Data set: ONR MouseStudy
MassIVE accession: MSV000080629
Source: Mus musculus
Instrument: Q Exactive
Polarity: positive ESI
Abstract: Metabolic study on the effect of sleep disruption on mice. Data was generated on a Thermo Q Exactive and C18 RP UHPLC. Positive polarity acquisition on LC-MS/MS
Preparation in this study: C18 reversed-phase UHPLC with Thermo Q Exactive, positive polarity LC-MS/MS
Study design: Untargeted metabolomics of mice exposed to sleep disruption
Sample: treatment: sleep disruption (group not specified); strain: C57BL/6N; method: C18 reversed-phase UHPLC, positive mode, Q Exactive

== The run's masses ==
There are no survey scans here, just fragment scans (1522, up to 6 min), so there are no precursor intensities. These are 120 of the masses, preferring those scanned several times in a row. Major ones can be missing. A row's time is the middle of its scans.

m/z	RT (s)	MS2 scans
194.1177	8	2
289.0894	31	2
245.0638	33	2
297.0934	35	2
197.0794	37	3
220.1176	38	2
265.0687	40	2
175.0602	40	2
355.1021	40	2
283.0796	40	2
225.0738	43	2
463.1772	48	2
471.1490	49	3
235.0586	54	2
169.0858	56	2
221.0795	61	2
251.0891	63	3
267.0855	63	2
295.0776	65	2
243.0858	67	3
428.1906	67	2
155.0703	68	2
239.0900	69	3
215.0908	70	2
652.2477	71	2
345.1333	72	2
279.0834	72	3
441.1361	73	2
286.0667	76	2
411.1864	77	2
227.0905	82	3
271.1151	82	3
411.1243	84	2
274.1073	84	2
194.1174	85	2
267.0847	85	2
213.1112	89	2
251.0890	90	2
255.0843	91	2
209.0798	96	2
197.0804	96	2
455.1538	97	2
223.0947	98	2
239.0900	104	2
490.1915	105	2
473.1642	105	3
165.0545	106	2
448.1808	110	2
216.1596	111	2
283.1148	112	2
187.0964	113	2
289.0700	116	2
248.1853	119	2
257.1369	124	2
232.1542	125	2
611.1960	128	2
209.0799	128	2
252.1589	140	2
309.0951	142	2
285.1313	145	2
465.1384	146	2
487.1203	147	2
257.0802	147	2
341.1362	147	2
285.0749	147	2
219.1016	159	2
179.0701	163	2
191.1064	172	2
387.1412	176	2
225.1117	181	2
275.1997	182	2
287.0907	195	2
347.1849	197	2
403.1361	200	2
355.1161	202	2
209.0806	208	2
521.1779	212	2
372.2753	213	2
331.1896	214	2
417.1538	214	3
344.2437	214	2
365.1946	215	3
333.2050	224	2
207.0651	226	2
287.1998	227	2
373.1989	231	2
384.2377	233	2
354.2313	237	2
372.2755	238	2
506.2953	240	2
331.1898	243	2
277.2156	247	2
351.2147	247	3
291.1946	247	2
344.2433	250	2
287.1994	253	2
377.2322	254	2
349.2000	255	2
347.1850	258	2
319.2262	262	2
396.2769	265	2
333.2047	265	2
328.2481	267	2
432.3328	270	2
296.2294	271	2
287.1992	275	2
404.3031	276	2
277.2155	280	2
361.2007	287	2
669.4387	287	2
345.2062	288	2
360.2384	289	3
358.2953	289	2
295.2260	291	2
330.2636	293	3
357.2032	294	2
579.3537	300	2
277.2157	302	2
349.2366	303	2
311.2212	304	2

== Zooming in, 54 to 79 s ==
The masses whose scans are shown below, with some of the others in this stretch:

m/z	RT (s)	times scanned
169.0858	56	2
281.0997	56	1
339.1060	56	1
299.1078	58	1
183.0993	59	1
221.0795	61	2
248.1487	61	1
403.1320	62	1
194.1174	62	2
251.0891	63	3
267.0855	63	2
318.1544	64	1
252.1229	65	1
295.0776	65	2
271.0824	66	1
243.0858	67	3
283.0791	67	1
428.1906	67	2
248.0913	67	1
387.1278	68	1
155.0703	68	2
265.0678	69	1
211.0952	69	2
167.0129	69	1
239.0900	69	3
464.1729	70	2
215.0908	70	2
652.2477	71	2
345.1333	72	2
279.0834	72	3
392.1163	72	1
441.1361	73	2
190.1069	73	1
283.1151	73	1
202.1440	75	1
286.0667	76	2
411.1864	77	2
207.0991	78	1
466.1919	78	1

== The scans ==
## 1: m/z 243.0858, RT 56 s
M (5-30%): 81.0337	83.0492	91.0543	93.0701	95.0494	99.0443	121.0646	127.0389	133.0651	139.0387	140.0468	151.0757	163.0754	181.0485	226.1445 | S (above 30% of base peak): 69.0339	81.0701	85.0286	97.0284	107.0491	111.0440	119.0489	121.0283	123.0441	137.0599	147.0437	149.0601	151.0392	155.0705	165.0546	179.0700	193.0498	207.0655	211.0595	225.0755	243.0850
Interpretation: C11H15O6+; most likely C11H14O6 as [M+H]+. No structure assigned.
Assigned peaks: 243.0850 = precursor | 225.0755 = C11H13O5+ loss of H2O | 211.0595 = C10H11O5+ loss of CH4O | 207.0655 = C11H11O4+ loss of 2 H2O | 193.0498 = C10H9O4+ | 181.0485 = C9H9O4+ loss of C2H6O2 | 179.0700 = C10H11O3+ loss of CH2O2 + H2O | 165.0546 = C9H9O3+ loss of C2H6O3 | 163.0754 = C10H11O2+ loss of CH4O4 | 155.0705 = C8H11O3+ loss of C3H4O3 | 151.0757 = C9H11O2+ loss of C2H4O4 | 151.0392 = C8H7O3+ loss of C3H8O3 | 149.0601 = C9H9O2+ loss of C2H6O4 | 147.0437 = C9H7O2+ | 140.0468 = C7H8O3+• | 139.0387 = C7H7O3+ | 137.0599 = C8H9O2+ | 133.0651 = C9H9O+ | 127.0389 = C6H7O3+ | 123.0441 = C7H7O2+ | 121.0646 = C8H9O+ | 121.0283 = C7H5O2+ | 119.0489 = C8H7O+ | 111.0440 = C6H7O2+ | 107.0491 = C7H7O+ | 99.0443 = C5H7O2+ | 97.0284 = C5H5O2+ | 95.0494 = C6H7O+ | 93.0701 = C7H9+ | 91.0543 = C7H7+ | 85.0286 = C4H5O2+ | 83.0492 = C5H7O+ | 81.0701 = C6H9+ | 81.0337 = C5H5O+ | 69.0339 = C4H5O+
Chance of each structure for C11H14O6 [M+H]+: COC(=O)C1=COC2OCC3(O)C(O)CC1C23 0.13 | COC(=O)C1=COC(O)C2C1CC1COC12O 0.10 | COC(=O)C1=COC(O)C2C1C(O)C1OC12C 0.07 | COC(=O)C1=COC(O)C2C(C)OC(=O)CC12 0.04 | other 0.66

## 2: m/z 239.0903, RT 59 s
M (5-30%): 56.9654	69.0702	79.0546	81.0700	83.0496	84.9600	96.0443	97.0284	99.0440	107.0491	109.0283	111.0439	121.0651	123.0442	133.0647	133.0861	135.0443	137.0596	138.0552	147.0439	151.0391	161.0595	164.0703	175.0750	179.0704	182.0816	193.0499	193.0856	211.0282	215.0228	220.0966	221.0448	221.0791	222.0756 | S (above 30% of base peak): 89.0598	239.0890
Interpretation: Precursor loses H2O to 221.0791, CH2O2 to 193.0856, C2H4O2 to 179.0704, CH2O2 + H2O to 175.0750. Low-mass fragments fit 133.0861 C6H13O3+, 121.0651 C8H9O+, 89.0598 C4H9O2+, 83.0496 C5H7O+, 81.0700 C6H9+, 79.0546 C6H7+, 69.0702 C5H9+. Possible markers: 133.0861 (polyethylene glycol unit), 89.0598 (polyethylene glycol unit).

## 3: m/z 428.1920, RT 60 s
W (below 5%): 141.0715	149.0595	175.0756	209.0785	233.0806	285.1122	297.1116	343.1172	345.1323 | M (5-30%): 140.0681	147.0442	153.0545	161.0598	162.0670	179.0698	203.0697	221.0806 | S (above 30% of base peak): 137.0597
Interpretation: C20H30NO9+; most likely C20H26O9 as [M+NH4]+. No structure assigned.
Assigned peaks: 345.1323 = C19H21O6+ | 343.1172 = C19H19O6+ | 221.0806 = C12H13O4+ | 203.0697 = C12H11O3+ | 179.0698 = C10H11O3+ | 175.0756 = C11H11O2+ | 162.0670 = C10H10O2+• | 161.0598 = C10H9O2+ | 153.0545 = C8H9O3+ | 149.0595 = C9H9O2+ | 147.0442 = C9H7O2+ | 137.0597 = C8H9O2+
Chance of each structure for C20H26O9 [M+NH4]+: COc1cc(C(O)C(CO)Oc2ccc(C(O)C(O)CO)cc2OC)ccc1O 0.49 | other 0.51

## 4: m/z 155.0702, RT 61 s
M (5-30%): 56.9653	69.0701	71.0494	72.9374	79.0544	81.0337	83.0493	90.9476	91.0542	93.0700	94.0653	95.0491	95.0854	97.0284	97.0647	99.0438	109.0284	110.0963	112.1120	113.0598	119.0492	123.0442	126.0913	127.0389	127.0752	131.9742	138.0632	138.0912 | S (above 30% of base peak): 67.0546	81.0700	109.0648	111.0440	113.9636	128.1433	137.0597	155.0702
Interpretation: C8H11O3+; most likely C8H10O3 as [M+H]+. No structure assigned.
Assigned peaks: 155.0702 = precursor | 137.0597 = C8H9O2+ loss of H2O | 127.0752 = C7H11O2+ loss of CO | 127.0389 = C6H7O3+ loss of C2H4 | 123.0442 = C7H7O2+ loss of CH4O | 119.0492 = C8H7O+ loss of 2 H2O | 113.0598 = C6H9O2+ loss of C2H2O | 111.0440 = C6H7O2+ loss of C2H4O | 109.0648 = C7H9O+ loss of CH2O2 | 109.0284 = C6H5O2+ loss of C2H6O | 99.0438 = C5H7O2+ loss of C3H4O | 97.0647 = C6H9O+ loss of C2H2O2 | 97.0284 = C5H5O2+ loss of C3H6O | 95.0491 = C6H7O+ loss of C2H4O2 | 93.0700 = C7H9+ loss of CH2O3 | 91.0542 = C7H7+ loss of CH2O2 + H2O | 83.0493 = C5H7O+ loss of C3H4O2 | 81.0700 = C6H9+ loss of C2H2O3 | 81.0337 = C5H5O+ loss of C3H6O2 | 79.0544 = C6H7+ loss of C2H4O3 | 71.0494 = C4H7O+ loss of C4H4O2 | 69.0701 = C5H9+ loss of C3H2O3 | 67.0546 = C5H7+ loss of C3H4O3

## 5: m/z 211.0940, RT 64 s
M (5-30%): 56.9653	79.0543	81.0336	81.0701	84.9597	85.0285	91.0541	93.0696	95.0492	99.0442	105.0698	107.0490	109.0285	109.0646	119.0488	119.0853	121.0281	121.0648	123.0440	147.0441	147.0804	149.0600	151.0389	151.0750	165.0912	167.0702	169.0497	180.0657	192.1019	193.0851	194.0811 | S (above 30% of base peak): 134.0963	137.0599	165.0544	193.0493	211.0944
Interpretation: Ion formula C9H16NaO4+; adduct and structure open. This ion alone may not settle the call.

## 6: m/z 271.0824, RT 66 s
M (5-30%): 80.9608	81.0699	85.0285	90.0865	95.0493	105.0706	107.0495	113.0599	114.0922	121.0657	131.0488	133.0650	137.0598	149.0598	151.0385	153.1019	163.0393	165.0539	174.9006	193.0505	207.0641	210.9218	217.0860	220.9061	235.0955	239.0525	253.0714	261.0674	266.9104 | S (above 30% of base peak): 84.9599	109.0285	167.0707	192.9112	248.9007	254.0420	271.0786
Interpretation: Precursor loses H2O to 253.0714. Low-mass fragments fit 121.0657 C8H9O+, 113.0599 C6H9O2+, 107.0495 C7H7O+, 105.0706 C8H9+, 85.0285 C4H5O2+, 81.0699 C6H9+.

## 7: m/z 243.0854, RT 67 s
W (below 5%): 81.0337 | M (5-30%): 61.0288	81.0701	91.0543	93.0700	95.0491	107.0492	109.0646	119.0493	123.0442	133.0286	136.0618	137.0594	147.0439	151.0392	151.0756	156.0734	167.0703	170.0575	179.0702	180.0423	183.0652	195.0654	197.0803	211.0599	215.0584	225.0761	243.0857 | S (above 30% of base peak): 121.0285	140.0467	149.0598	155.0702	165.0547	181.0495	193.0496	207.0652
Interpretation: C11H15O6+; most likely C11H14O6 as [M+H]+. No structure assigned. Likely class: Organooxygen compounds.
Assigned peaks: 243.0857 = precursor | 225.0761 = C11H13O5+ loss of H2O | 211.0599 = C10H11O5+ loss of CH4O | 207.0652 = C11H11O4+ loss of 2 H2O | 197.0803 = C10H13O4+ loss of CH2O2 | 195.0654 = C10H11O4+ loss of CH4O2 | 193.0496 = C10H9O4+ | 183.0652 = C9H11O4+ loss of C2H4O2 | 181.0495 = C9H9O4+ loss of C2H6O2 | 179.0702 = C10H11O3+ loss of CH2O2 + H2O | 170.0575 = C8H10O4+• | 167.0703 = C9H11O3+ loss of C2H4O3 | 165.0547 = C9H9O3+ loss of C2H6O3 | 155.0702 = C8H11O3+ loss of C3H4O3 | 151.0756 = C9H11O2+ loss of C2H4O4 | 151.0392 = C8H7O3+ loss of C3H8O3 | 149.0598 = C9H9O2+ loss of C2H6O4 | 147.0439 = C9H7O2+ | 140.0467 = C7H8O3+• | 137.0594 = C8H9O2+ | 133.0286 = C8H5O2+ | 123.0442 = C7H7O2+ | 121.0285 = C7H5O2+ | 119.0493 = C8H7O+ | 109.0646 = C7H9O+ | 107.0492 = C7H7O+ | 95.0491 = C6H7O+ | 93.0700 = C7H9+ | 91.0543 = C7H7+ | 81.0701 = C6H9+ | 81.0337 = C5H5O+ | 61.0288 = C2H5O2+
Chance of each structure for C11H14O6 [M+H]+: 2,3-dihydroxy-1-(4-hydroxy-3,5-dimethoxyphenyl)propan-1-one, COc1cc(C(=O)C(O)CO)cc(OC)c1O 0.48 | methyl 2-hydroxy-2-(4-hydroxy-3,5-dimethoxyphenyl)acetate, COC(=O)C(O)c1cc(OC)c(O)c(OC)c1 0.04 | other 0.48

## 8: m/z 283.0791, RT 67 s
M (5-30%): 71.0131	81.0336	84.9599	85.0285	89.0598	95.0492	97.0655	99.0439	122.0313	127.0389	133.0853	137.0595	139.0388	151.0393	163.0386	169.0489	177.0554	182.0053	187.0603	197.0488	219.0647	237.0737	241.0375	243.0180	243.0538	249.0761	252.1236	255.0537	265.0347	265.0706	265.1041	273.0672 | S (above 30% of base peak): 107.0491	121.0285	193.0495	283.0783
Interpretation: Ion formula probably C11H16NaO7+. This ion alone may not settle the call.
Assigned peaks: 283.0783 = precursor | 237.0737 = C10H14NaO5+ loss of CH2O2 | 193.0495 = C10H9O4+ | 187.0603 = C8H11O5+ loss of C3H5NaO2 | 177.0554 = C10H9O3+ | 169.0489 = C8H9O4+ | 163.0386 = C9H7O3+ | 151.0393 = C8H7O3+ | 139.0388 = C7H7O3+ | 137.0595 = C8H9O2+ | 133.0853 = C6H13O3+ | 127.0389 = C6H7O3+ | 121.0285 = C7H5O2+ | 107.0491 = C7H7O+ | 99.0439 = C5H7O2+ | 97.0655 = C6H9O+ | 95.0492 = C6H7O+ | 89.0598 = C4H9O2+ | 85.0285 = C4H5O2+ | 81.0336 = C5H5O+ | 71.0131 = C3H3O2+

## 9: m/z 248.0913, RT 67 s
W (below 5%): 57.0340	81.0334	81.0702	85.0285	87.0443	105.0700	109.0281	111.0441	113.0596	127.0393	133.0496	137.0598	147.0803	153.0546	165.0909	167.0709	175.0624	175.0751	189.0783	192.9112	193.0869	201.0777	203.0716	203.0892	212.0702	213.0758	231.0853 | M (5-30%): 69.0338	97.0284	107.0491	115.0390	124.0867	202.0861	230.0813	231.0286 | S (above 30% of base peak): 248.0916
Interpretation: C13H14NO4+; most likely C13H13NO4 as [M+H]+. No structure assigned.
Assigned peaks: 248.0916 = precursor | 230.0813 = C13H12NO3+ loss of H2O | 212.0702 = C13H10NO2+ loss of 2 H2O | 202.0861 = C12H12NO2+ loss of CH2O2 | 201.0777 = C12H11NO2+• | 193.0869 = C11H13O3+ loss of C2HNO | 189.0783 = C11H11NO2+• | 175.0751 = C11H11O2+ loss of C2H3NO2 | 175.0624 = C10H9NO2+• | 167.0709 = C9H11O3+ loss of C4H3NO | 165.0909 = C10H13O2+ loss of C3HNO2 | 153.0546 = C8H9O3+ loss of C5H5NO | 147.0803 = C10H11O+ | 137.0598 = C8H9O2+ | 133.0496 = C5H9O4+ | 127.0393 = C6H7O3+ | 115.0390 = C5H7O3+ | 113.0596 = C6H9O2+ | 111.0441 = C6H7O2+ | 109.0281 = C6H5O2+ | 107.0491 = C7H7O+ | 105.0700 = C8H9+ | 97.0284 = C5H5O2+ | 87.0443 = C4H7O2+ | 85.0285 = C4H5O2+ | 81.0702 = C6H9+ | 81.0334 = C5H5O+ | 69.0338 = C4H5O+ | 57.0340 = C3H5O+

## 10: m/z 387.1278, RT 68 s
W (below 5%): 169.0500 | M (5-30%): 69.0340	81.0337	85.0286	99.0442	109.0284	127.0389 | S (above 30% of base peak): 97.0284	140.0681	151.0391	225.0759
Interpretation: Ion formula probably C17H23O10+.
Assigned peaks: 225.0759 = C11H13O5+ | 169.0500 = C8H9O4+ | 151.0391 = C8H7O3+ | 127.0389 = C6H7O3+ | 109.0284 = C6H5O2+ | 99.0442 = C5H7O2+ | 97.0284 = C5H5O2+ | 85.0286 = C4H5O2+ | 81.0337 = C5H5O+ | 69.0340 = C4H5O+

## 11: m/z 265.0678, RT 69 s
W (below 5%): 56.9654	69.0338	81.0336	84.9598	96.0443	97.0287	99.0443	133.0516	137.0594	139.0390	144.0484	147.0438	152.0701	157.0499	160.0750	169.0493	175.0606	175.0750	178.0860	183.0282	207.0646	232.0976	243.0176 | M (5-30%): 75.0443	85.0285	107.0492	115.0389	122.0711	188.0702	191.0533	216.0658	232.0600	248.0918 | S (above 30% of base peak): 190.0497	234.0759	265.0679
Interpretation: This mass peaks at the same time as that of scan 1, and together they fit one molecule, C11H14O6, as [M+H]+ there and [M+Na]+ here. That would make the ion C11H14NaO6+.

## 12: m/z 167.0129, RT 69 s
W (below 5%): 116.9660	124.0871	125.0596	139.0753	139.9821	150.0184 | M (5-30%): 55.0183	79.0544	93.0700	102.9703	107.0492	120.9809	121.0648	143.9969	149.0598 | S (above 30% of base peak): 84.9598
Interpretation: Likely calcium adduct ion: CaC5H7N2O2+. This scan alone may not settle the call.

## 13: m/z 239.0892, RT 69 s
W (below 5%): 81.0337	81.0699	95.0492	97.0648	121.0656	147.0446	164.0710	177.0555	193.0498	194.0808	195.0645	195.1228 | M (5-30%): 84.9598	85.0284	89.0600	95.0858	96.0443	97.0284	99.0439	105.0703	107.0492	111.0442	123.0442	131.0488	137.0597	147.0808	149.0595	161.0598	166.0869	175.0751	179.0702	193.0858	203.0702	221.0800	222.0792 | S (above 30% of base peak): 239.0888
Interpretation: Ion formula C10H16NaO5+; adduct and structure open. This ion alone may not settle the call.
Assigned peaks: 239.0888 = precursor | 179.0702 = C10H11O3+ | 161.0598 = C10H9O2+ | 149.0595 = C9H9O2+ | 147.0808 = C10H11O+ | 147.0446 = C9H7O2+ | 137.0597 = C8H9O2+ | 131.0488 = C9H7O+ | 123.0442 = C7H7O2+ | 121.0656 = C8H9O+ | 111.0442 = C6H7O2+ | 107.0492 = C7H7O+ | 105.0703 = C8H9+ | 99.0439 = C5H7O2+ | 97.0648 = C6H9O+ | 97.0284 = C5H5O2+ | 95.0858 = C7H11+ | 95.0492 = C6H7O+ | 89.0600 = C4H9O2+ | 85.0284 = C4H5O2+ | 81.0699 = C6H9+ | 81.0337 = C5H5O+

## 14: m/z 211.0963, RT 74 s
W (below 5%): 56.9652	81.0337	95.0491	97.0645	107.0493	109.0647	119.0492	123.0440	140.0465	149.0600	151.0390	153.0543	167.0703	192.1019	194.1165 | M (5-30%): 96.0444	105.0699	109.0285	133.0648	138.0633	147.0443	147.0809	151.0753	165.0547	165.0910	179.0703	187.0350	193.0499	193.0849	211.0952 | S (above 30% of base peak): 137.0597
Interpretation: Ion formula C11H15O4+; adduct and structure open.
Assigned peaks: 211.0952 = precursor | 193.0849 = C11H13O3+ loss of H2O | 179.0703 = C10H11O3+ loss of CH4O | 165.0910 = C10H13O2+ loss of CH2O2 | 165.0547 = C9H9O3+ loss of C2H6O | 151.0753 = C9H11O2+ loss of C2H4O2 | 147.0809 = C10H11O+ loss of CH2O2 + H2O | 147.0443 = C9H7O2+ | 137.0597 = C8H9O2+ loss of C3H6O2 | 133.0648 = C9H9O+ loss of C2H6O3 | 123.0440 = C7H7O2+ loss of C4H8O2 | 119.0492 = C8H7O+ loss of C3H8O3 | 109.0647 = C7H9O+ | 109.0285 = C6H5O2+ | 105.0699 = C8H9+

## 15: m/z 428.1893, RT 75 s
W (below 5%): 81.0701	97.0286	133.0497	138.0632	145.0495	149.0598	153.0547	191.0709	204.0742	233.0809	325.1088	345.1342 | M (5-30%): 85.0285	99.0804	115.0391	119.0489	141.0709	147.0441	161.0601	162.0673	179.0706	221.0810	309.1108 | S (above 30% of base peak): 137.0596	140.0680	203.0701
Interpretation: C20H30NO9+; most likely C20H26O9 as [M+NH4]+. No structure assigned.
Assigned peaks: 345.1342 = C19H21O6+ | 309.1108 = C19H17O4+ | 221.0810 = C12H13O4+ | 203.0701 = C12H11O3+ | 179.0706 = C10H11O3+ | 162.0673 = C10H10O2+• | 161.0601 = C10H9O2+ | 153.0547 = C8H9O3+ | 149.0598 = C9H9O2+ | 147.0441 = C9H7O2+ | 137.0596 = C8H9O2+ | 133.0497 = C5H9O4+ | 119.0489 = C8H7O+ | 115.0391 = C5H7O3+ | 99.0804 = C6H11O+ | 85.0285 = C4H5O2+ | 81.0701 = C6H9+
Chance of each structure for C20H26O9 [M+NH4]+: COc1cc(C(O)C(CO)Oc2ccc(C(O)C(O)CO)cc2OC)ccc1O 0.49 | other 0.51

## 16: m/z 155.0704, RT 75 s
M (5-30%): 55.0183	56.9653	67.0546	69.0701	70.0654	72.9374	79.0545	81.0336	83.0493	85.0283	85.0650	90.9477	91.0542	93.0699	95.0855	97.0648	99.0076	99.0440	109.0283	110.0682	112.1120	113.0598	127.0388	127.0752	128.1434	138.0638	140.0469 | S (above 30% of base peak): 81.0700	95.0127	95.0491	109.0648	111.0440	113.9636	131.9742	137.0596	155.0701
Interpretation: Ion formula C8H11O3+; adduct and structure open.
Assigned peaks: 155.0701 = precursor | 137.0596 = C8H9O2+ loss of H2O | 127.0752 = C7H11O2+ loss of CO | 127.0388 = C6H7O3+ loss of C2H4 | 113.0598 = C6H9O2+ loss of C2H2O | 111.0440 = C6H7O2+ loss of C2H4O | 109.0648 = C7H9O+ loss of CH2O2 | 109.0283 = C6H5O2+ loss of C2H6O | 99.0440 = C5H7O2+ loss of C3H4O | 99.0076 = C4H3O3+ loss of C4H8 | 97.0648 = C6H9O+ loss of C2H2O2 | 95.0491 = C6H7O+ loss of C2H4O2 | 95.0127 = C5H3O2+ loss of C3H8O | 93.0699 = C7H9+ loss of CH2O3 | 91.0542 = C7H7+ loss of CH2O2 + H2O | 85.0650 = C5H9O+ loss of C3H2O2 | 85.0283 = C4H5O2+ loss of C4H6O | 83.0493 = C5H7O+ loss of C3H4O2 | 81.0700 = C6H9+ loss of C2H2O3 | 81.0336 = C5H5O+ loss of C3H6O2 | 79.0545 = C6H7+ loss of C2H4O3 | 69.0701 = C5H9+ loss of C3H2O3 | 67.0546 = C5H7+ loss of C3H4O3 | 55.0183 = C3H3O+

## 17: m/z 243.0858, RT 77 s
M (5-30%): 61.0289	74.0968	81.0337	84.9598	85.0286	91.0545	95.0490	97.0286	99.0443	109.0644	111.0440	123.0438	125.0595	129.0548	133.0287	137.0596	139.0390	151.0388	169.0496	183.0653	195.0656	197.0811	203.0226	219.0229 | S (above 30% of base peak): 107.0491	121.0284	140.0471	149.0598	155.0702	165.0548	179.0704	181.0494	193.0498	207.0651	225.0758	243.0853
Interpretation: C11H15O6+; most likely C11H14O6 as [M+H]+. No structure assigned. Likely class: Organooxygen compounds.
Assigned peaks: 243.0853 = precursor | 225.0758 = C11H13O5+ loss of H2O | 207.0651 = C11H11O4+ loss of 2 H2O | 197.0811 = C10H13O4+ loss of CH2O2 | 195.0656 = C10H11O4+ loss of CH4O2 | 193.0498 = C10H9O4+ | 183.0653 = C9H11O4+ loss of C2H4O2 | 181.0494 = C9H9O4+ loss of C2H6O2 | 179.0704 = C10H11O3+ loss of CH2O2 + H2O | 169.0496 = C8H9O4+ loss of C3H6O2 | 165.0548 = C9H9O3+ loss of C2H6O3 | 155.0702 = C8H11O3+ loss of C3H4O3 | 151.0388 = C8H7O3+ loss of C3H8O3 | 149.0598 = C9H9O2+ loss of C2H6O4 | 140.0471 = C7H8O3+• | 139.0390 = C7H7O3+ | 137.0596 = C8H9O2+ | 133.0287 = C8H5O2+ | 129.0548 = C6H9O3+ | 125.0595 = C7H9O2+ | 123.0438 = C7H7O2+ | 121.0284 = C7H5O2+ | 111.0440 = C6H7O2+ | 109.0644 = C7H9O+ | 107.0491 = C7H7O+ | 99.0443 = C5H7O2+ | 97.0286 = C5H5O2+ | 95.0490 = C6H7O+ | 91.0545 = C7H7+ | 85.0286 = C4H5O2+ | 81.0337 = C5H5O+ | 61.0289 = C2H5O2+
Chance of each structure for C11H14O6 [M+H]+: 2,3-dihydroxy-1-(4-hydroxy-3,5-dimethoxyphenyl)propan-1-one, COc1cc(C(=O)C(O)CO)cc(OC)c1O 0.48 | methyl 2-hydroxy-2-(4-hydroxy-3,5-dimethoxyphenyl)acetate, COC(=O)C(O)c1cc(OC)c(O)c(OC)c1 0.04 | other 0.48

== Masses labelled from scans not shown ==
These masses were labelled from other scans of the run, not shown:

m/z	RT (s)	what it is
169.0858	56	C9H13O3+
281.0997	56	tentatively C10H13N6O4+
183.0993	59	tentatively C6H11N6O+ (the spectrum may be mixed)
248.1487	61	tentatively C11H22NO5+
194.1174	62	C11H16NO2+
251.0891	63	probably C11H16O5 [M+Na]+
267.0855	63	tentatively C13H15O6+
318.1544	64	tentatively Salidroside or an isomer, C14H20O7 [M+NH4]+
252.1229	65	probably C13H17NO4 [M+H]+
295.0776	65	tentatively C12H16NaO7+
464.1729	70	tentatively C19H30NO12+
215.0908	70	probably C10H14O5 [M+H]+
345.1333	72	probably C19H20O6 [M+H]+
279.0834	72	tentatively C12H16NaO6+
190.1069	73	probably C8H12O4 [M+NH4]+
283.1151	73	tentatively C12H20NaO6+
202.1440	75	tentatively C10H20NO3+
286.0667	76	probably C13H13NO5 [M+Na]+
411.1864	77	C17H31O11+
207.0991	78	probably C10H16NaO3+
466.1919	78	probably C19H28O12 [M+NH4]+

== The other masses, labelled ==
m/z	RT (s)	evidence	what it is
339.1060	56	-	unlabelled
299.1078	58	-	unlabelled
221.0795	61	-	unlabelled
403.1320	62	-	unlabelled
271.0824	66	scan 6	unlabelled
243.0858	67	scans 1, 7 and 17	probably C11H14O6 [M+H]+
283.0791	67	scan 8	tentatively C11H16NaO7+
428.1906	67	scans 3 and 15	probably C20H26O9 [M+NH4]+
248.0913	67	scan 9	probably C13H13NO4 [M+H]+
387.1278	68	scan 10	tentatively C17H23O10+
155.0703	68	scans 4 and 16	probably C8H10O3 [M+H]+
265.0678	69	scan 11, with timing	probably [M+Na]+ of the molecule that gives 243.0858 (C11H14O6)
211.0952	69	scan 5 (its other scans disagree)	probably C9H16NaO4+
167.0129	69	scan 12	probably a calcium adduct ion
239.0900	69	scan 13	probably C10H16NaO5+
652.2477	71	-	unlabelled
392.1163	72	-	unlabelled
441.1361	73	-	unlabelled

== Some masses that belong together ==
- At 67 s, 2 masses probably come from one molecule, C11H14O6: 243.0858 [M+H]+ and 265.0678 [M+Na]+.